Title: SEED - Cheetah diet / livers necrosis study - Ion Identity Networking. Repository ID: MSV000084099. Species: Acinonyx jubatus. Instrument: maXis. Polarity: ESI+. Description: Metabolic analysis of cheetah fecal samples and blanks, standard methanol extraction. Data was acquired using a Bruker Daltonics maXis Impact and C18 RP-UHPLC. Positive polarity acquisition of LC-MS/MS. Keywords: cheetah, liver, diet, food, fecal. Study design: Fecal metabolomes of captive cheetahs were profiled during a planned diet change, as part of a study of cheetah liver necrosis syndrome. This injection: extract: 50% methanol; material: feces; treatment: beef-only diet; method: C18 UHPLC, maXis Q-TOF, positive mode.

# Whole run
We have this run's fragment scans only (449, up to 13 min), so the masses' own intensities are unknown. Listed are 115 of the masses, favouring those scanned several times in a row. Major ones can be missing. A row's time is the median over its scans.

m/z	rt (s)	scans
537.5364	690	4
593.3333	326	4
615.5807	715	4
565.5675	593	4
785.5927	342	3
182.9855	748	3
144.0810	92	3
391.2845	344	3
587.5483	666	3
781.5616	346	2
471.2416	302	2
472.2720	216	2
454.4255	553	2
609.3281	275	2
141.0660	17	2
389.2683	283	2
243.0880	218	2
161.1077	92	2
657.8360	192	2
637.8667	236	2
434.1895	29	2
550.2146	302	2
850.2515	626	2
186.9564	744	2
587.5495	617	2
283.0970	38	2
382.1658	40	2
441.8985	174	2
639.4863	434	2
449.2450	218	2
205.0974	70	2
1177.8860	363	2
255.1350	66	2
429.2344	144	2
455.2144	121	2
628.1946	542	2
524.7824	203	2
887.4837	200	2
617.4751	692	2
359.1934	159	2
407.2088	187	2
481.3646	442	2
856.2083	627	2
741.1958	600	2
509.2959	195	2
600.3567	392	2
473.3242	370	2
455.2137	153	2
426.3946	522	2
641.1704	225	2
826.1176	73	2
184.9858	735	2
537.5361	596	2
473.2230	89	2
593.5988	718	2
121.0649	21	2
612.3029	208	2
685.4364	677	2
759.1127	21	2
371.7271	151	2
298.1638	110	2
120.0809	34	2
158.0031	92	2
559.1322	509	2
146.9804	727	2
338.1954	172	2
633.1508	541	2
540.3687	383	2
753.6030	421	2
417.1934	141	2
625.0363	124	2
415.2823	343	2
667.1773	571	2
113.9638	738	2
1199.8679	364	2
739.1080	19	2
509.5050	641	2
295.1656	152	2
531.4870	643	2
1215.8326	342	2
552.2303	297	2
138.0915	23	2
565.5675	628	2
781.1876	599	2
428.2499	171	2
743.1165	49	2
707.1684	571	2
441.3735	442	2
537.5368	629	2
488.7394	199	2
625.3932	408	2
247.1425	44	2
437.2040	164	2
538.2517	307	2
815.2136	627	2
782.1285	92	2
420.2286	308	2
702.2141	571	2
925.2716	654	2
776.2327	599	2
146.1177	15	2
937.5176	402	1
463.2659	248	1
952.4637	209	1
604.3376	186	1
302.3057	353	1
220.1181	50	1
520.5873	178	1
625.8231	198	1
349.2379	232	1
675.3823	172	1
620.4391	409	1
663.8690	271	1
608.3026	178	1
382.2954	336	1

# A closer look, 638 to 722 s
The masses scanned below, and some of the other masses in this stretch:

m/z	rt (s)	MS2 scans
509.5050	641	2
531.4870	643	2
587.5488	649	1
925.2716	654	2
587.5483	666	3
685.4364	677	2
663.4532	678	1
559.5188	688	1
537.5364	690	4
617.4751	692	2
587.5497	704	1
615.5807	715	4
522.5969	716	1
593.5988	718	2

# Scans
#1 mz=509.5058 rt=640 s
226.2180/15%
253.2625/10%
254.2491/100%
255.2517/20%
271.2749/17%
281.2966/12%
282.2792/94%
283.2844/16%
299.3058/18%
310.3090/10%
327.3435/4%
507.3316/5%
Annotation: Tentatively N-[2-(tetradecanoylamino)ethyl]hexadecanamide, CCCCCCCCCCCCCCCC(=O)NCCNC(=O)CCCCCCCCCCCCC or a related isomer (C32H64N2O2, [M+H]+). Confidence 0.50. Likely class: Fatty Acyls.
Peak formulas, by exact mass:
- 254.2491 C16H32NO+
- 271.2749 C16H35N2O+
- 282.2792 C18H36NO+
- 299.3058 C18H39N2O+

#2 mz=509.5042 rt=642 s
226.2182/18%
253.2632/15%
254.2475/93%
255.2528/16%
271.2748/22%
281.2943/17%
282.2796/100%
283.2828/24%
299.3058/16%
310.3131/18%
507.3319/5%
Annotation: Tentatively N-[2-(tetradecanoylamino)ethyl]hexadecanamide, CCCCCCCCCCCCCCCC(=O)NCCNC(=O)CCCCCCCCCCCCC or a related isomer (C32H64N2O2, [M+H]+). Confidence 0.50. Likely class: Fatty Acyls.
Peak formulas, by exact mass:
- 253.2632 C16H33N2+
- 254.2475 C16H32NO+
- 271.2748 C16H35N2O+
- 282.2796 C18H36NO+
- 299.3058 C18H39N2O+

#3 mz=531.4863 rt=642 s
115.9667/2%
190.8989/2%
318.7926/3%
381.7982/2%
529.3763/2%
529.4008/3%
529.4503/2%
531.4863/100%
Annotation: Comes out with scan 1, and together they fit one molecule, C32H64N2O2, as [M+H]+ there and [M+Na]+ here. So this ion is probably C32H64N2NaO2+.

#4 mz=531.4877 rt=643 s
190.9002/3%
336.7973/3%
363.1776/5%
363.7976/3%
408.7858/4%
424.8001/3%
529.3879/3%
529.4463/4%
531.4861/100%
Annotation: Elutes with scan 1, and the two masses fit one molecule, C32H64N2O2, as [M+H]+ there and [M+Na]+ here. The ion is then C32H64N2NaO2+.

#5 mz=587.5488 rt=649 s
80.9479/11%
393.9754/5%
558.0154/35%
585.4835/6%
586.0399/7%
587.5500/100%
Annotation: The ion is C36H72N2NaO2+. This ion alone may not settle the call.

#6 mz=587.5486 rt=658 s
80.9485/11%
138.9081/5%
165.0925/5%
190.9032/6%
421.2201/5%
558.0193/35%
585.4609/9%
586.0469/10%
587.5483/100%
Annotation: Reads as inorganic or metal-containing ion. This scan alone may not settle the call. Confidence 0.77.

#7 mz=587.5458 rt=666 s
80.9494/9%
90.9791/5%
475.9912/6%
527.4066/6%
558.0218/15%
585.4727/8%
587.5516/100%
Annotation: Reads as inorganic or metal-containing ion. This scan alone may not settle the call. Confidence 0.76.

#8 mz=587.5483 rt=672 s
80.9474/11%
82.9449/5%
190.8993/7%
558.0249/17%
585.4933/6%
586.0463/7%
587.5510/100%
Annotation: Reads as inorganic or metal-containing ion. This scan alone may not settle the call. Confidence 0.78.

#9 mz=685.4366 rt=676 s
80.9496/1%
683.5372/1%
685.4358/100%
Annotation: The ion is C42H63NaO4P+. This ion alone may not settle the call.

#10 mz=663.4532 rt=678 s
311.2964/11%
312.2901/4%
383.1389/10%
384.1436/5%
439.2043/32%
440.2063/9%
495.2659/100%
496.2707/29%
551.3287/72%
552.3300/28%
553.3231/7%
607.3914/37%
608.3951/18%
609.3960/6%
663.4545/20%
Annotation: [M+H]+, C42H63O4P, CC(C)(C)c1ccc(OP(=O)(Oc2ccc(C(C)(C)C)cc2C(C)(C)C)Oc2ccc(C(C)(C)C)cc2C(C)(C)C)c(C(C)(C)C)c1, Tris(2,4-di-tert-butylphenyl)phosphate [level 2]. Belongs to Organic acids and derivatives > Organic phosphoric acids and derivatives.
Peak formulas, by exact mass:
- 439.2043 C26H32O4P+
- 495.2659 C30H40O4P+
- 551.3287 C34H48O4P+
- 607.3914 C38H56O4P+
- 663.4545 C42H64O4P+ precursor

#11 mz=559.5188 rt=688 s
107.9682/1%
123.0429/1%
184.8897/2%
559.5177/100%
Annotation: The ion is C34H68N2NaO2+. This ion alone may not settle the call.

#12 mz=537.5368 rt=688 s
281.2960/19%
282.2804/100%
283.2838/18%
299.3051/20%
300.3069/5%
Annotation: Tentatively N-[2-(hexadecanoylamino)ethyl]hexadecanamide, CCCCCCCCCCCCCCCC(=O)NCCNC(=O)CCCCCCCCCCCCCCC or a related isomer (C34H68N2O2, [M+H]+). Confidence 0.68. Likely class: Fatty Acyls.
Peak formulas, by exact mass:
- 281.2960 C18H37N2+
- 282.2804 C18H36NO+
- 299.3051 C18H39N2O+

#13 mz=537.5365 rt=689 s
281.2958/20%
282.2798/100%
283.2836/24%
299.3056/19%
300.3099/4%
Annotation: Tentatively N-[2-(hexadecanoylamino)ethyl]hexadecanamide, CCCCCCCCCCCCCCCC(=O)NCCNC(=O)CCCCCCCCCCCCCCC or a related isomer (C34H68N2O2, [M+H]+). Confidence 0.68. Likely class: Fatty Acyls.
Peak formulas, by exact mass:
- 281.2958 C18H37N2+
- 282.2798 C18H36NO+
- 299.3056 C18H39N2O+

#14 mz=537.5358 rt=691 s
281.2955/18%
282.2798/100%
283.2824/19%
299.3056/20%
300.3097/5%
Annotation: Tentatively N-[2-(hexadecanoylamino)ethyl]hexadecanamide, CCCCCCCCCCCCCCCC(=O)NCCNC(=O)CCCCCCCCCCCCCCC or a related isomer (C34H68N2O2, [M+H]+). Confidence 0.68. Likely class: Fatty Acyls.
Peak formulas, by exact mass:
- 281.2955 C18H37N2+
- 282.2798 C18H36NO+
- 299.3056 C18H39N2O+

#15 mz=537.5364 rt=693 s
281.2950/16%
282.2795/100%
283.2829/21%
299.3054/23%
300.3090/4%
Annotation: Tentatively N-[2-(hexadecanoylamino)ethyl]hexadecanamide, CCCCCCCCCCCCCCCC(=O)NCCNC(=O)CCCCCCCCCCCCCCC or a related isomer (C34H68N2O2, [M+H]+). Confidence 0.68. Likely class: Fatty Acyls.
Peak formulas, by exact mass:
- 281.2950 C18H37N2+
- 282.2795 C18H36NO+
- 299.3054 C18H39N2O+

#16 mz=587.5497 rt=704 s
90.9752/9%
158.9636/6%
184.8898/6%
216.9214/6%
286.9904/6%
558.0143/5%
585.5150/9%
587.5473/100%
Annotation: Reads as inorganic or metal-containing ion. Confidence 0.65.

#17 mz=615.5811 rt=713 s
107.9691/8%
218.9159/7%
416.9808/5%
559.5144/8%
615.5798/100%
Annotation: Reads as inorganic or metal-containing ion. Confidence 0.65.

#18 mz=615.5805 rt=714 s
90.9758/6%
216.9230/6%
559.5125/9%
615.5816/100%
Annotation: Reads as inorganic or metal-containing ion. Confidence 0.80.

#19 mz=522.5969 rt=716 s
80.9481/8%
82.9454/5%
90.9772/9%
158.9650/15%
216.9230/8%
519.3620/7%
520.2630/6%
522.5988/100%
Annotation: Reads as inorganic or metal-containing ion. Confidence 0.80.

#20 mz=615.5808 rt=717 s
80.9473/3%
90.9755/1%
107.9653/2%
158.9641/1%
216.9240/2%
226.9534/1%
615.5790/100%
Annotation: The ion is C38H76N2NaO2+. This ion alone may not settle the call.

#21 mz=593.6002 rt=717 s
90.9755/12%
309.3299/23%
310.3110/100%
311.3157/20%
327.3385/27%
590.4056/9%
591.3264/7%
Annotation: Formula candidates: C38H77N2O2+, score 0.21.

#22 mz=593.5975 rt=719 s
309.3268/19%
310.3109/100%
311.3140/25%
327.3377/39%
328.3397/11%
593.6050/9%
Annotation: [M+H]+ of C38H76N2O2; probably CCCCCCCCCCCCCCCCCC(=O)NCCNC(=O)CCCCCCCCCCCCCCCCC or a near isomer. Confidence 0.75. Likely class: Fatty Acyls.
Peak formulas, by exact mass:
- 309.3268 C20H41N2+
- 310.3109 C20H40NO+
- 327.3377 C20H43N2O+
- 593.6050 C38H77N2O2+ precursor

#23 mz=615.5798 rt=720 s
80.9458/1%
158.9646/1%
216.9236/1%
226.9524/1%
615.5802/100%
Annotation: Appears at about the same time as scan 22, and the two masses fit one molecule, C38H76N2O2, as [M+H]+ there and [M+Na]+ here. The ion is then C38H76N2NaO2+.

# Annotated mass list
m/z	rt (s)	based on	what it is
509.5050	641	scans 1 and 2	tentatively N-[2-(tetradecanoylamino)ethyl]hexadecanamide or an isomer, C32H64N2O2 [M+H]+, usually a lab contaminant
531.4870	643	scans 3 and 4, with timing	probably [M+Na]+ of the molecule that gives 509.5050 (C32H64N2O2), usually a lab contaminant
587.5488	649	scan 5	probably C36H72N2NaO2+
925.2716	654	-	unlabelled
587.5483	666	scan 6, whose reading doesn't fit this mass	unlabelled
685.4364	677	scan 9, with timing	probably [M+Na]+ of the molecule that gives 663.4532 (putatively Tris(2,4-di-tert-butylphenyl)phosphate), usually a lab contaminant
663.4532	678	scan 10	putatively Tris(2,4-di-tert-butylphenyl)phosphate, C42H63O4P [M+H]+, usually a lab contaminant
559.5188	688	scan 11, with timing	probably [M+Na]+ of the molecule that gives 537.5364 (tentatively N-[2-(hexadecanoylamino)ethyl]hexadecanamide or an isomer), usually a lab contaminant
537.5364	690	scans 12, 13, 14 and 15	tentatively N-[2-(hexadecanoylamino)ethyl]hexadecanamide or an isomer, C34H68N2O2 [M+H]+, usually a lab contaminant
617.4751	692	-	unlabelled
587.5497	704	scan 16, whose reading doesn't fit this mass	unlabelled
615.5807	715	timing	probably [M+Na]+ of the molecule that gives 593.5988 (C38H76N2O2), usually a lab contaminant
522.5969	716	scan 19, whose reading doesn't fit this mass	unlabelled
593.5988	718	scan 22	likely CCCCCCCCCCCCCCCCCC(=O)NCCNC(=O)CCCCCCCCCCCCCCCCC or an isomer, C38H76N2O2 [M+H]+, usually a lab contaminant

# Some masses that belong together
- At 641 s, 2 masses probably come from one molecule, tentatively N-[2-(tetradecanoylamino)ethyl]hexadecanamide or an isomer (C32H64N2O2), usually a lab contaminant: 509.5050 [M+H]+ and 531.4870 [M+Na]+.
- At 678 s, 2 masses probably come from one molecule, putatively Tris(2,4-di-tert-butylphenyl)phosphate (C42H63O4P), usually a lab contaminant: 663.4532 [M+H]+ and 685.4364 [M+Na]+.
- At 690 s, 2 masses probably come from one molecule, tentatively N-[2-(hexadecanoylamino)ethyl]hexadecanamide or an isomer (C34H68N2O2), usually a lab contaminant: 537.5364 [M+H]+ and 559.5188 [M+Na]+.
- At 718 s, 2 masses probably come from one molecule, likely CCCCCCCCCCCCCCCCCC(=O)NCCNC(=O)CCCCCCCCCCCCCCCCC or an isomer (C38H76N2O2), usually a lab contaminant: 593.5988 [M+H]+ and 615.5807 [M+Na]+.